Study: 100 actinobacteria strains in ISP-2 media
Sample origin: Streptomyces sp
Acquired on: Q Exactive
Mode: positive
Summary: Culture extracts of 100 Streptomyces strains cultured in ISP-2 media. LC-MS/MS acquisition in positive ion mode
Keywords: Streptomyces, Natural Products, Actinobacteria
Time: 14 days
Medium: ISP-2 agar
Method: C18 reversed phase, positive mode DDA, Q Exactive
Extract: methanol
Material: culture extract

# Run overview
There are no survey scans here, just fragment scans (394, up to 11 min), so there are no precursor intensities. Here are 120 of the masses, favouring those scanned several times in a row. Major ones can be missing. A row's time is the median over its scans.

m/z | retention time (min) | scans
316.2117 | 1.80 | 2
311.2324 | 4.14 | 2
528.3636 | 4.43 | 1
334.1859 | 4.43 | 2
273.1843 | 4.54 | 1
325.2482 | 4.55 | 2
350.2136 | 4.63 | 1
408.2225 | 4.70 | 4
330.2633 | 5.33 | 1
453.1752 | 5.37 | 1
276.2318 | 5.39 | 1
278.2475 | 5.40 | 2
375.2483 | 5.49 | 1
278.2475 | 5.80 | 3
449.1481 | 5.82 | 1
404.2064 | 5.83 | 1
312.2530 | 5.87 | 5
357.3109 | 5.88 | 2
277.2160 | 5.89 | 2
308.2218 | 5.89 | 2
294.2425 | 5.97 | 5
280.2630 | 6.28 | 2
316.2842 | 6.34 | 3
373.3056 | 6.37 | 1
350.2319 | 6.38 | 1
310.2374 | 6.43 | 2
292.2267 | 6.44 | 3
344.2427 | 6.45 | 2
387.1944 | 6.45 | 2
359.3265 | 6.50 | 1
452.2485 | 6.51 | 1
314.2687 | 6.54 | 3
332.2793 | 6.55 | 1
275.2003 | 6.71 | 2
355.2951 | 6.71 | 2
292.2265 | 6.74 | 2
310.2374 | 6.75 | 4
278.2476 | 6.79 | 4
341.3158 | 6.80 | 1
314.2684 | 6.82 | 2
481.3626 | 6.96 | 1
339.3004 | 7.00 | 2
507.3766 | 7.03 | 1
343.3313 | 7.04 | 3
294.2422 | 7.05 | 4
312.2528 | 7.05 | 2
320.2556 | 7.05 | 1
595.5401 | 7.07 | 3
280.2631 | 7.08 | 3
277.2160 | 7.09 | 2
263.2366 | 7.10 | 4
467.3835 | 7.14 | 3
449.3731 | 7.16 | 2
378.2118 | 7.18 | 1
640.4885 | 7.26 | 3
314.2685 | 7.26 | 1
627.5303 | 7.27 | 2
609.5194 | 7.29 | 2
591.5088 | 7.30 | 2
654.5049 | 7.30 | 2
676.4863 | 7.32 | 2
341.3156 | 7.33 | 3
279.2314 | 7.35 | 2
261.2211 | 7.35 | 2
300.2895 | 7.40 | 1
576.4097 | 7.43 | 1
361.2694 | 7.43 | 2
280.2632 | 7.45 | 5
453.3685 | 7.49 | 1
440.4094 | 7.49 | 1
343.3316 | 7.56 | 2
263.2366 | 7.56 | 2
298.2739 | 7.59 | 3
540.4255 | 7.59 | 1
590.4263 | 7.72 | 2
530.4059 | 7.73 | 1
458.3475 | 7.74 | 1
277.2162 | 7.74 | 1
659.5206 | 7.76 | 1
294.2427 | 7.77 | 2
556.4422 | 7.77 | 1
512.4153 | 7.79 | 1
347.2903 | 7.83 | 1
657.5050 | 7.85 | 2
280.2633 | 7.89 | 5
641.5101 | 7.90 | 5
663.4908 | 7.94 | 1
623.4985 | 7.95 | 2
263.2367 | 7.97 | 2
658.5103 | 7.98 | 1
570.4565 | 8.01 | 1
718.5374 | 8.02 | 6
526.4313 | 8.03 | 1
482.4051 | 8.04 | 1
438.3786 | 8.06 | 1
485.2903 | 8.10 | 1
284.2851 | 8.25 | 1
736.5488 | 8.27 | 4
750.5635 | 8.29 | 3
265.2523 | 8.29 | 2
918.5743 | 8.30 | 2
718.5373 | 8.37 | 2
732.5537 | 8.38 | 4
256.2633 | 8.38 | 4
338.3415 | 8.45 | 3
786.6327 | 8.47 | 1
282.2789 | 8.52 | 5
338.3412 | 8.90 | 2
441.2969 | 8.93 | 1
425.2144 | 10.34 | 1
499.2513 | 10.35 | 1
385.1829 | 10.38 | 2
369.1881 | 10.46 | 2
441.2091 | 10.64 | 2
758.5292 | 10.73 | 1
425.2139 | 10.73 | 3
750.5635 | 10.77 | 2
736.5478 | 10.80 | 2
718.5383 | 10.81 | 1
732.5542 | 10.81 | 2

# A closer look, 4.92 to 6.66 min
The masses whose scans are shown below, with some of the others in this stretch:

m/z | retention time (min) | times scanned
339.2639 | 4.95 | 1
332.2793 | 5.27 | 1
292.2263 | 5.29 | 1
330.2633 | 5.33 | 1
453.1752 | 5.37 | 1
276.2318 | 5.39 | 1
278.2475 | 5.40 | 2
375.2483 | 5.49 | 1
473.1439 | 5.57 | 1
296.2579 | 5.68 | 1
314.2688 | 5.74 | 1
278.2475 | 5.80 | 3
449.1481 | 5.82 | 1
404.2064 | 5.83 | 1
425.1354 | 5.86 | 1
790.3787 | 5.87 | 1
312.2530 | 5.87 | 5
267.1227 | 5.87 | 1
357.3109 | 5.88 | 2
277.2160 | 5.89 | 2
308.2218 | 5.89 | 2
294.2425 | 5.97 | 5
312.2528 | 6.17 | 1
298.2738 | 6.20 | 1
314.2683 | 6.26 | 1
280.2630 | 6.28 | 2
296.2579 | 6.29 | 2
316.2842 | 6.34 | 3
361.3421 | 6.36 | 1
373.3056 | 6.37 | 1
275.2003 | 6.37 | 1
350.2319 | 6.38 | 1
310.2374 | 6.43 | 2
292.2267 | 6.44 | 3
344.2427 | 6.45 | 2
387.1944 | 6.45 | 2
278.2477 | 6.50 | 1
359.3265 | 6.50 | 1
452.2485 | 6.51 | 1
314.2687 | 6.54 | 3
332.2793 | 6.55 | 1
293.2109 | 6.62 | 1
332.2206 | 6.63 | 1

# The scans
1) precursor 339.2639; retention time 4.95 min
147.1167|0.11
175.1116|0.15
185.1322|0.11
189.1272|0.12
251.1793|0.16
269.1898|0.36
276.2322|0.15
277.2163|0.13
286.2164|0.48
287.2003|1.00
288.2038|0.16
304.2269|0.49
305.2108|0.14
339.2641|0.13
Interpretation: Ion formula probably C19H35N2O3+. This ion alone may not settle the call. Much of the strong signal is not assigned to this ion.

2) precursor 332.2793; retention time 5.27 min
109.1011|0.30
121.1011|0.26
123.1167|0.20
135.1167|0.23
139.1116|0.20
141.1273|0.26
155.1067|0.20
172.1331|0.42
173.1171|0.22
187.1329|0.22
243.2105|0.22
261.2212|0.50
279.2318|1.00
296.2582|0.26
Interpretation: Ion formula C18H38NO4+; adduct and structure open. Confidence 1.00.
Fragment ions: m/z 109.1011 C8H13+; m/z 139.1116 C9H15O+; m/z 141.1273 C9H17O+; m/z 155.1067 C9H15O2+; m/z 172.1331 C9H18NO2+; m/z 173.1171 C9H17O3+; m/z 187.1329 C10H19O3+; m/z 243.2105 C18H27+; m/z 261.2212 C18H29O+; m/z 279.2318 C18H31O2+; m/z 296.2582 C18H34NO2+

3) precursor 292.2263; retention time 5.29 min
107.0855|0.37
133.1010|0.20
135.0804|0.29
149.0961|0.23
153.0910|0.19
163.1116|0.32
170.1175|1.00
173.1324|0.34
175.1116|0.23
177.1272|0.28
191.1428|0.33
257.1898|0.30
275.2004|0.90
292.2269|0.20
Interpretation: Ion formula C18H30NO2+; adduct and structure open. Confidence 1.00.
Fragment ions: m/z 107.0855 C8H11+; m/z 135.0804 C9H11O+; m/z 149.0961 C10H13O+; m/z 153.0910 C9H13O2+; m/z 163.1116 C11H15O+; m/z 170.1175 C9H16NO2+; m/z 173.1324 C13H17+; m/z 175.1116 C12H15O+; m/z 177.1272 C12H17O+; m/z 191.1428 C13H19O+; m/z 257.1898 C18H25O+; m/z 275.2004 C18H27O2+; m/z 292.2269 C18H30NO2+ precursor

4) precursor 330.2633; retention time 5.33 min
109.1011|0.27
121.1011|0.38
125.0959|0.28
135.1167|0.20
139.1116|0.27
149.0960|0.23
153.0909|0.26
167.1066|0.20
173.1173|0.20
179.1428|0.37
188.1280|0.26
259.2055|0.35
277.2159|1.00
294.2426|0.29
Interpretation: Ion formula C18H36NO4+; adduct and structure open. Confidence 1.00.
Fragment ions: m/z 109.1011 C8H13+; m/z 125.0959 C8H13O+; m/z 139.1116 C9H15O+; m/z 149.0960 C10H13O+; m/z 153.0909 C9H13O2+; m/z 167.1066 C10H15O2+; m/z 173.1173 C9H17O3+; m/z 179.1428 C12H19O+; m/z 188.1280 C9H18NO3+; m/z 259.2055 C18H27O+; m/z 277.2159 C18H29O2+; m/z 294.2426 C18H32NO2+

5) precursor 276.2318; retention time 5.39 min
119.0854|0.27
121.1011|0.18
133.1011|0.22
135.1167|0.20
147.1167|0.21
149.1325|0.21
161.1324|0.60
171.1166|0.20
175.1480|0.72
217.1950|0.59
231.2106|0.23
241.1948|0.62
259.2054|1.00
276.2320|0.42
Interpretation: Ion formula C18H30NO+; adduct and structure open. Confidence 0.98.
Fragment ions: m/z 119.0854 C9H11+; m/z 147.1167 C11H15+; m/z 149.1325 C11H17+; m/z 161.1324 C12H17+; m/z 175.1480 C13H19+; m/z 217.1950 C16H25+; m/z 231.2106 C17H27+; m/z 241.1948 C18H25+; m/z 259.2054 C18H27O+; m/z 276.2320 C18H30NO+ precursor

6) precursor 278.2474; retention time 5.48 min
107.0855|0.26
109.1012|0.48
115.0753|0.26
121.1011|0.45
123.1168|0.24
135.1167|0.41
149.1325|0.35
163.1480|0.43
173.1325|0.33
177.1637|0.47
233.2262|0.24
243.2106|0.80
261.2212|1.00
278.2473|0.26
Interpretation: Ion formula C18H32NO+; adduct and structure open. Confidence 0.98.
Fragment ions: m/z 107.0855 C8H11+; m/z 109.1012 C8H13+; m/z 149.1325 C11H17+; m/z 163.1480 C12H19+; m/z 177.1637 C13H21+; m/z 233.2262 C17H29+; m/z 243.2106 C18H27+; m/z 261.2212 C18H29O+; m/z 278.2473 C18H32NO+ precursor

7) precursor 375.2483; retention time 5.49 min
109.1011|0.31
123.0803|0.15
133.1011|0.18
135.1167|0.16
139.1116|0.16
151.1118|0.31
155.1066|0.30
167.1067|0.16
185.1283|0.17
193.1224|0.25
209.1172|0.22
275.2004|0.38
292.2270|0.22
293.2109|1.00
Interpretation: Candidate ion formulas, none certain: C18H35N2O6+ 0.82. The first would be C18H34N2O6 as [M+H]+. If C18H35N2O6+: fragments: 193.1224 C12H17O2+, 185.1283 C9H17N2O2+, 167.1067 C10H15O2+, 155.1066 C9H15O2+, 151.1118 C10H15O+, 139.1116 C9H15O+, 109.1011 C8H13+. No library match.

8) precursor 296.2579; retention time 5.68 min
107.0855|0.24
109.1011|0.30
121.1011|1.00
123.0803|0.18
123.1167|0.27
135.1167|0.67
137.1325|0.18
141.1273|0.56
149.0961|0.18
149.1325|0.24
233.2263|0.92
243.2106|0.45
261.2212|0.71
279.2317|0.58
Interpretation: Ion formula C18H34NO2+; adduct and structure open. Confidence 1.00.
Fragment ions: m/z 107.0855 C8H11+; m/z 109.1011 C8H13+; m/z 137.1325 C10H17+; m/z 141.1273 C9H17O+; m/z 149.0961 C10H13O+; m/z 149.1325 C11H17+; m/z 233.2263 C17H29+; m/z 243.2106 C18H27+; m/z 261.2212 C18H29O+; m/z 279.2317 C18H31O2+

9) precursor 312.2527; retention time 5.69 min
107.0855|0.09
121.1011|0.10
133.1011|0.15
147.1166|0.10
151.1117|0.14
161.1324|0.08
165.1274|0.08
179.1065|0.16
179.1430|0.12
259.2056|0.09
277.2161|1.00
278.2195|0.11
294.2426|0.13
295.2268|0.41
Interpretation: Ion formula C18H34NO3+; adduct and structure open. Confidence 1.00.
Fragment ions: m/z 107.0855 C8H11+; m/z 147.1166 C11H15+; m/z 151.1117 C10H15O+; m/z 161.1324 C12H17+; m/z 165.1274 C11H17O+; m/z 179.1430 C12H19O+; m/z 259.2056 C18H27O+; m/z 277.2161 C18H29O2+; m/z 294.2426 C18H32NO2+; m/z 295.2268 C18H31O3+

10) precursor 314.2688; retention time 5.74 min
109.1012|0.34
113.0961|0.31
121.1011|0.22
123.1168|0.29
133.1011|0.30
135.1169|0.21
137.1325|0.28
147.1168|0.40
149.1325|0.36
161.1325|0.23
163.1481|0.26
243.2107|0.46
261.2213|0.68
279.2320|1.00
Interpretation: Ion formula C18H36NO3+; adduct and structure open. Confidence 1.00.
Fragment ions: m/z 109.1012 C8H13+; m/z 113.0961 C7H13O+; m/z 137.1325 C10H17+; m/z 147.1168 C11H15+; m/z 149.1325 C11H17+; m/z 161.1325 C12H17+; m/z 163.1481 C12H19+; m/z 243.2107 C18H27+; m/z 261.2213 C18H29O+; m/z 279.2320 C18H31O2+

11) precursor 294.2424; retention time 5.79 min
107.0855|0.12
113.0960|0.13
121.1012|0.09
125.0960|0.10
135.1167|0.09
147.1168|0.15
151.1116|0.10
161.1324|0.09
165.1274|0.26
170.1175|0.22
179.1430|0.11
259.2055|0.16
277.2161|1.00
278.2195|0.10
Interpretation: Ion formula C18H32NO2+; adduct and structure open. Confidence 1.00.
Fragment ions: m/z 107.0855 C8H11+; m/z 113.0960 C7H13O+; m/z 125.0960 C8H13O+; m/z 147.1168 C11H15+; m/z 151.1116 C10H15O+; m/z 161.1324 C12H17+; m/z 165.1274 C11H17O+; m/z 170.1175 C9H16NO2+; m/z 179.1430 C12H19O+; m/z 259.2055 C18H27O+; m/z 277.2161 C18H29O2+

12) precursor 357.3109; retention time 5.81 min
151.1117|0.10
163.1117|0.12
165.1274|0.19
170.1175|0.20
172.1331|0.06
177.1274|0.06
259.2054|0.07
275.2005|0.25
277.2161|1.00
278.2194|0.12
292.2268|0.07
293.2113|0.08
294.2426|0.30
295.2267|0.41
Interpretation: No confident formula. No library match.

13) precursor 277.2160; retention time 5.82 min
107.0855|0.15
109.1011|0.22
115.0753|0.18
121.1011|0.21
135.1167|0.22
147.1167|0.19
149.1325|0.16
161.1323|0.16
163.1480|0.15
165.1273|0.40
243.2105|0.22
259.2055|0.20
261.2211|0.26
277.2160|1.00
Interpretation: Ion formula C18H29O2+; adduct and structure open. Confidence 1.00.
Fragment ions: m/z 107.0855 C8H11+; m/z 109.1011 C8H13+; m/z 115.0753 C6H11O2+; m/z 147.1167 C11H15+; m/z 149.1325 C11H17+; m/z 161.1323 C12H17+; m/z 163.1480 C12H19+; m/z 165.1273 C11H17O+; m/z 259.2055 C18H27O+; m/z 277.2160 C18H29O2+ precursor

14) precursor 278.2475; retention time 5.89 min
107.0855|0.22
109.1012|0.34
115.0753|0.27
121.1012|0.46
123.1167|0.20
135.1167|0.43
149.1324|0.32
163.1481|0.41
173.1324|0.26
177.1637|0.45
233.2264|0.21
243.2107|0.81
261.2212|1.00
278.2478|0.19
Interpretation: Ion formula C18H32NO+; adduct and structure open. Confidence 0.98.
Fragment ions: m/z 107.0855 C8H11+; m/z 109.1012 C8H13+; m/z 149.1324 C11H17+; m/z 163.1481 C12H19+; m/z 177.1637 C13H21+; m/z 233.2264 C17H29+; m/z 243.2107 C18H27+; m/z 261.2212 C18H29O+; m/z 278.2478 C18H32NO+ precursor

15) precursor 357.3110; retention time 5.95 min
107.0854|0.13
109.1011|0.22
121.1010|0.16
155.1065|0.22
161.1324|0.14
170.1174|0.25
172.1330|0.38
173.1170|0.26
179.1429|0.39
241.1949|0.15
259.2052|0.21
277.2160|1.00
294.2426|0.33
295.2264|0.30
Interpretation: Fragments with one fitting formula: 109.1011 C8H13+, 107.0854 C8H11+. Candidate ion formulas, none certain: C20H41N2O3+ 0.21. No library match.

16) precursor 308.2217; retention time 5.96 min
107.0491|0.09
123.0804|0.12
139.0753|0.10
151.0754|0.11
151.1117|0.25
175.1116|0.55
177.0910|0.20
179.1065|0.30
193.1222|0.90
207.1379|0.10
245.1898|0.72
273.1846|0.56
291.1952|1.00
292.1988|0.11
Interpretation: Ion formula C18H30NO3+; adduct and structure open. Confidence 0.96.
Fragment ions: m/z 107.0491 C7H7O+; m/z 139.0753 C8H11O2+; m/z 151.0754 C9H11O2+; m/z 151.1117 C10H15O+; m/z 175.1116 C12H15O+; m/z 177.0910 C11H13O2+; m/z 179.1065 C11H15O2+; m/z 193.1222 C12H17O2+; m/z 207.1379 C13H19O2+; m/z 245.1898 C17H25O+; m/z 273.1846 C18H25O2+; m/z 291.1952 C18H27O3+

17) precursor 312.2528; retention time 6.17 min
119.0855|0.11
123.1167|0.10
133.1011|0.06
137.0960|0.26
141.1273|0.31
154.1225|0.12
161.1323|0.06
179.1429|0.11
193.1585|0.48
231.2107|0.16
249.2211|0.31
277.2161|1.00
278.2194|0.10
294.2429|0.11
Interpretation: Ion formula C18H34NO3+; adduct and structure open. Confidence 1.00.
Fragment ions: m/z 119.0855 C9H11+; m/z 141.1273 C9H17O+; m/z 154.1225 C9H16NO+; m/z 161.1323 C12H17+; m/z 179.1429 C12H19O+; m/z 193.1585 C13H21O+; m/z 231.2107 C17H27+; m/z 249.2211 C17H29O+; m/z 277.2161 C18H29O2+; m/z 294.2429 C18H32NO2+

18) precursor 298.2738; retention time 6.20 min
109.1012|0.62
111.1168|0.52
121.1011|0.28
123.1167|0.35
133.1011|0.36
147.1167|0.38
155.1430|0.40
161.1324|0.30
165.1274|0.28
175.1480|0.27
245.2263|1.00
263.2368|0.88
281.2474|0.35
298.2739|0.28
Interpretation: Ion formula C18H36NO2+; adduct and structure open. Confidence 1.00.
Fragment ions: m/z 109.1012 C8H13+; m/z 111.1168 C8H15+; m/z 147.1167 C11H15+; m/z 155.1430 C10H19O+; m/z 161.1324 C12H17+; m/z 245.2263 C18H29+; m/z 263.2368 C18H31O+; m/z 281.2474 C18H33O2+; m/z 298.2739 C18H36NO2+ precursor

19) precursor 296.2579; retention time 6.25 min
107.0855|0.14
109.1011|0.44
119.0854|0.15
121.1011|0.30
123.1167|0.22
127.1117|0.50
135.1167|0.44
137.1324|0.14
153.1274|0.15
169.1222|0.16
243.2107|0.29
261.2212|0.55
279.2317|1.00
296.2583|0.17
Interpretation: Ion formula C18H34NO2+; adduct and structure open. Confidence 0.99.
Fragment ions: m/z 107.0855 C8H11+; m/z 109.1011 C8H13+; m/z 119.0854 C9H11+; m/z 127.1117 C8H15O+; m/z 137.1324 C10H17+; m/z 153.1274 C10H17O+; m/z 169.1222 C10H17O2+; m/z 243.2107 C18H27+; m/z 261.2212 C18H29O+; m/z 279.2317 C18H31O2+; m/z 296.2583 C18H34NO2+ precursor

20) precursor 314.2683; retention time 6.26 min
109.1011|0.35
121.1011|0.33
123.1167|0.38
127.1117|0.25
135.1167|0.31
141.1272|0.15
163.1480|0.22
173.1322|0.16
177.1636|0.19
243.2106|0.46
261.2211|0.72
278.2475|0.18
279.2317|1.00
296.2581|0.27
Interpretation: Ion formula C18H36NO3+; adduct and structure open. Confidence 1.00.
Fragment ions: m/z 109.1011 C8H13+; m/z 127.1117 C8H15O+; m/z 141.1272 C9H17O+; m/z 163.1480 C12H19+; m/z 243.2106 C18H27+; m/z 261.2211 C18H29O+; m/z 278.2475 C18H32NO+; m/z 279.2317 C18H31O2+; m/z 296.2581 C18H34NO2+

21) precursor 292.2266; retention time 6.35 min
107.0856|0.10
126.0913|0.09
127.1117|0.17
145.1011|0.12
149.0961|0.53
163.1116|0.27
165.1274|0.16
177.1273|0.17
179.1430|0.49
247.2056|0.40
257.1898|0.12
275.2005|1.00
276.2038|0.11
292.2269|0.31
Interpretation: Ion formula C18H30NO2+; adduct and structure open. Confidence 0.97.
Fragment ions: m/z 107.0856 C8H11+; m/z 126.0913 C7H12NO+; m/z 127.1117 C8H15O+; m/z 145.1011 C11H13+; m/z 149.0961 C10H13O+; m/z 163.1116 C11H15O+; m/z 165.1274 C11H17O+; m/z 177.1273 C12H17O+; m/z 179.1430 C12H19O+; m/z 247.2056 C17H27O+; m/z 257.1898 C18H25O+; m/z 275.2005 C18H27O2+; m/z 292.2269 C18H30NO2+ precursor

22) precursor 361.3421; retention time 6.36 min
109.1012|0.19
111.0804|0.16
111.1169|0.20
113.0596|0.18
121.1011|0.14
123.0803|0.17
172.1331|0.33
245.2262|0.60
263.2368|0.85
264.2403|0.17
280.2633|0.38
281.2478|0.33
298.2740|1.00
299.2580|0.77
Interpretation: Fragments with one fitting formula: 111.1169 C8H15+, 109.1012 C8H13+. No confident formula. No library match.

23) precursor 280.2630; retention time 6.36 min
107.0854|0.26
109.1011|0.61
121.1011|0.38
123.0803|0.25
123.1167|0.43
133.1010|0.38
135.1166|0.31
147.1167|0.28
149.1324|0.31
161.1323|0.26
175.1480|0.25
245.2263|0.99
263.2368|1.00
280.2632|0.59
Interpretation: Ion formula C18H34NO+; adduct and structure open. Confidence 1.00.
Fragment ions: m/z 107.0854 C8H11+; m/z 109.1011 C8H13+; m/z 147.1167 C11H15+; m/z 149.1324 C11H17+; m/z 245.2263 C18H29+; m/z 263.2368 C18H31O+; m/z 280.2632 C18H34NO+ precursor

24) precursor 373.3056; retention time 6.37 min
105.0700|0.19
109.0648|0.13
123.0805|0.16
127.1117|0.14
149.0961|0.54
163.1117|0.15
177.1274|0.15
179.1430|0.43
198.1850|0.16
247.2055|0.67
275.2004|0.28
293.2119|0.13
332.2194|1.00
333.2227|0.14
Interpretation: Ion C20H41N2O4+, likely [M+H]+ of C20H40N2O4; structure open. This scan alone may not settle the call. Confidence 0.79.
Fragment ions: m/z 105.0700 C8H9+; m/z 109.0648 C7H9O+; m/z 127.1117 C8H15O+; m/z 149.0961 C10H13O+; m/z 163.1117 C11H15O+; m/z 177.1274 C12H17O+; m/z 179.1430 C12H19O+; m/z 198.1850 C12H24NO+; m/z 247.2055 C17H27O+

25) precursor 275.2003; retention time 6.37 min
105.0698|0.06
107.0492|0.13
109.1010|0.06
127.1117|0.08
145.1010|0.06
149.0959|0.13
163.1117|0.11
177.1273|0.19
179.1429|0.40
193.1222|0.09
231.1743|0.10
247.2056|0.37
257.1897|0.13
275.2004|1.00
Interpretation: Ion formula C18H27O2+; adduct and structure open. Confidence 0.99.
Fragment ions: m/z 105.0698 C8H9+; m/z 107.0492 C7H7O+; m/z 109.1010 C8H13+; m/z 127.1117 C8H15O+; m/z 145.1010 C11H13+; m/z 149.0959 C10H13O+; m/z 163.1117 C11H15O+; m/z 177.1273 C12H17O+; m/z 179.1429 C12H19O+; m/z 193.1222 C12H17O2+; m/z 231.1743 C16H23O+; m/z 247.2056 C17H27O+; m/z 257.1897 C18H25O+; m/z 275.2004 C18H27O2+ precursor

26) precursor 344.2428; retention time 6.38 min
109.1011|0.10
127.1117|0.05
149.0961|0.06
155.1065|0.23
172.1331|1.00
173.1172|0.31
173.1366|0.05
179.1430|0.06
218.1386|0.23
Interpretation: Ion formula probably C18H34NO5+. Confidence 0.83.
Fragment ions: m/z 109.1011 C8H13+; m/z 127.1117 C8H15O+; m/z 149.0961 C10H13O+; m/z 155.1065 C9H15O2+; m/z 172.1331 C9H18NO2+; m/z 173.1172 C9H17O3+; m/z 179.1430 C12H19O+; m/z 218.1386 C10H20NO4+

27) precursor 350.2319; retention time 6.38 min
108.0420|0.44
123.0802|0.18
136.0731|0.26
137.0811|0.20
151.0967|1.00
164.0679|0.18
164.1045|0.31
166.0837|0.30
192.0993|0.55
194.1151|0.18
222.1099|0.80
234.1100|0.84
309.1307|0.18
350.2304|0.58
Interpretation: No confident formula. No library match.

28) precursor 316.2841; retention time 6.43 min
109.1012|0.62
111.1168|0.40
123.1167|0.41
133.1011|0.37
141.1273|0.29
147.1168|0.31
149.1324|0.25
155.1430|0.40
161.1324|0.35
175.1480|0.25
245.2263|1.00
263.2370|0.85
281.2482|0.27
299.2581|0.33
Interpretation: Ion formula C18H38NO3+; adduct and structure open. Confidence 1.00.
Fragment ions: m/z 109.1012 C8H13+; m/z 111.1168 C8H15+; m/z 141.1273 C9H17O+; m/z 147.1168 C11H15+; m/z 149.1324 C11H17+; m/z 155.1430 C10H19O+; m/z 161.1324 C12H17+; m/z 245.2263 C18H29+; m/z 263.2370 C18H31O+; m/z 281.2482 C18H33O2+; m/z 299.2581 C18H35O3+

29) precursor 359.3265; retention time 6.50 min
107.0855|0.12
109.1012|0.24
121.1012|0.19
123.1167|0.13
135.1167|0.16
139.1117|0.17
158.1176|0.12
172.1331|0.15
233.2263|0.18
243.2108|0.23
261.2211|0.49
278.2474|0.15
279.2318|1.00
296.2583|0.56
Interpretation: Fragments with one fitting formula: 158.1176 C8H16NO2+, 109.1012 C8H13+, 107.0855 C8H11+. Candidate ion formulas, none certain: C20H43N2O3+ 0.15. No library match.

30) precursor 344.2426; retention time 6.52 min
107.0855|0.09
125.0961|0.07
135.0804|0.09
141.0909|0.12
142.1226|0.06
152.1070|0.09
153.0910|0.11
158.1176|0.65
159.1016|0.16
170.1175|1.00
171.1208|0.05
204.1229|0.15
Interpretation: Ion C18H34NO5+, likely [M+H]+ of C18H33NO5; structure open. Confidence 0.90.
Fragment ions: m/z 107.0855 C8H11+; m/z 125.0961 C8H13O+; m/z 135.0804 C9H11O+; m/z 141.0909 C8H13O2+; m/z 142.1226 C8H16NO+; m/z 152.1070 C9H14NO+; m/z 153.0910 C9H13O2+; m/z 158.1176 C8H16NO2+; m/z 159.1016 C8H15O3+; m/z 170.1175 C9H16NO2+; m/z 204.1229 C9H18NO4+
Chance of each structure for C18H33NO5 [M+H]+: CCCCCCCCC(=O)OOC(=O)CCCCCCCC(N)=O (in silico), p=13%; not listed, p=87%

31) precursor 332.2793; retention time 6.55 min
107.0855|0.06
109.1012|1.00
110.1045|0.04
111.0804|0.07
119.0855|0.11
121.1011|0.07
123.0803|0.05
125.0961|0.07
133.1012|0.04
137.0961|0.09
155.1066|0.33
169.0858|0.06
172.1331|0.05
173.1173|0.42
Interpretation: A weak lead: FA 18:1;O2, C18H34O4, [M+NH4]+. Confidence 0.54.
Fragment ions: m/z 107.0855 C8H11+; m/z 109.1012 C8H13+; m/z 111.0804 C7H11O+; m/z 119.0855 C9H11+; m/z 125.0961 C8H13O+; m/z 155.1066 C9H15O2+; m/z 169.0858 C9H13O3+; m/z 172.1331 C9H18NO2+; m/z 173.1173 C9H17O3+

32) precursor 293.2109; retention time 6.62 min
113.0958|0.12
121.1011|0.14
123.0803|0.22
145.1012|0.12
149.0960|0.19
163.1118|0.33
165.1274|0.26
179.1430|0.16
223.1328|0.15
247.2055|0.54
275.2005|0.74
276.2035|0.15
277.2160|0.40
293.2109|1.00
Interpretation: Ion formula C18H29O3+; adduct and structure open. Confidence 1.00.
Fragment ions: m/z 113.0958 C7H13O+; m/z 145.1012 C11H13+; m/z 149.0960 C10H13O+; m/z 163.1118 C11H15O+; m/z 165.1274 C11H17O+; m/z 179.1430 C12H19O+; m/z 223.1328 C13H19O3+; m/z 247.2055 C17H27O+; m/z 275.2005 C18H27O2+; m/z 293.2109 C18H29O3+ precursor

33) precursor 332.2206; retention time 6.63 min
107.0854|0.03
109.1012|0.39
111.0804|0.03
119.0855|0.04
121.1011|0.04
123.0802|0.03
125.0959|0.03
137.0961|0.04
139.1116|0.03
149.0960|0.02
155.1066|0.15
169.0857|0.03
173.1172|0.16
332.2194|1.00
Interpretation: Ion formula C18H31NNaO3+; adduct and structure open. This ion alone may not settle the call. Confidence 0.95.
Fragment ions: m/z 107.0854 C8H11+; m/z 109.1012 C8H13+; m/z 111.0804 C7H11O+; m/z 119.0855 C9H11+; m/z 125.0959 C8H13O+; m/z 139.1116 C9H15O+; m/z 149.0960 C10H13O+; m/z 155.1066 C9H15O2+; m/z 169.0857 C9H13O3+; m/z 173.1172 C9H17O3+; m/z 332.2194 C18H31NNaO3+ precursor

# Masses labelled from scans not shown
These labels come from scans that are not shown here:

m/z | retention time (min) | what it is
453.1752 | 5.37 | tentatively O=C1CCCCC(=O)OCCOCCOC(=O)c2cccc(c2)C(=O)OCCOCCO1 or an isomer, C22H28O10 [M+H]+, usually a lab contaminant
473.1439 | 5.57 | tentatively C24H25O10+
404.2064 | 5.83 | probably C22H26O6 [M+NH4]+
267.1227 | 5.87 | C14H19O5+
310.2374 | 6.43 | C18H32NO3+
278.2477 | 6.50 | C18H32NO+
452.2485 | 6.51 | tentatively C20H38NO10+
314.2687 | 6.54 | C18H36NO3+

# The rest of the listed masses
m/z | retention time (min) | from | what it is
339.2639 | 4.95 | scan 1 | tentatively C19H35N2O3+ (the spectrum may be mixed)
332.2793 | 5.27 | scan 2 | C18H38NO4+
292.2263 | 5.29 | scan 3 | C18H30NO2+
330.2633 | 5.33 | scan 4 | C18H36NO4+
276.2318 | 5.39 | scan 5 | C18H30NO+
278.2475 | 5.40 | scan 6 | C18H32NO+
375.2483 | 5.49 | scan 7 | no label
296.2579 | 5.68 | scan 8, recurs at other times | C18H34NO2+ (perhaps background, or a peak's tail)
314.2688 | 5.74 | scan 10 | C18H36NO3+
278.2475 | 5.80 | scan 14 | C18H32NO+
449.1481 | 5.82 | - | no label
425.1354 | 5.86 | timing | probably [M+K]+ of the molecule that gives 404.2064 (C22H26O6)
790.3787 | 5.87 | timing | probably [2M+NH4]+ of the molecule that gives 404.2064 (C22H26O6)
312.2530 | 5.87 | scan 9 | C18H34NO3+
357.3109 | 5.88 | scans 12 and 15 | no label
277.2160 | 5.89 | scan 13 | C18H29O2+
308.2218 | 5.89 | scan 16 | C18H30NO3+
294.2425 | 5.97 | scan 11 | C18H32NO2+
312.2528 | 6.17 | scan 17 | C18H34NO3+
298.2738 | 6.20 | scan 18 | C18H36NO2+
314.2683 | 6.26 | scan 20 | C18H36NO3+
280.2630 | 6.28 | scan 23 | C18H34NO+
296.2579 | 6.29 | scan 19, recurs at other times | C18H34NO2+ (perhaps background, or a peak's tail)
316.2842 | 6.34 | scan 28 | C18H38NO3+
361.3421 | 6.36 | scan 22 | no label
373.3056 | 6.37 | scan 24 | probably C20H40N2O4 [M+H]+
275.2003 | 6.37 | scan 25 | C18H27O2+
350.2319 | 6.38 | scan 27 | no label
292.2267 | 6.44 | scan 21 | C18H30NO2+
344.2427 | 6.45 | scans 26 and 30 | probably C18H33NO5 [M+H]+
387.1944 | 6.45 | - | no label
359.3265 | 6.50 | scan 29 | no label
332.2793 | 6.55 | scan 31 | tentatively FA 18:1;O2, C18H34O4 [M+NH4]+
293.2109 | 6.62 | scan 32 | C18H29O3+
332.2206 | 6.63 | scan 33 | probably C18H31NNaO3+

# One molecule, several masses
- At 5.83 min, 3 masses probably come from one molecule, C22H26O6: 404.2064 [M+NH4]+, 425.1354 [M+K]+ and 790.3787 [2M+NH4]+.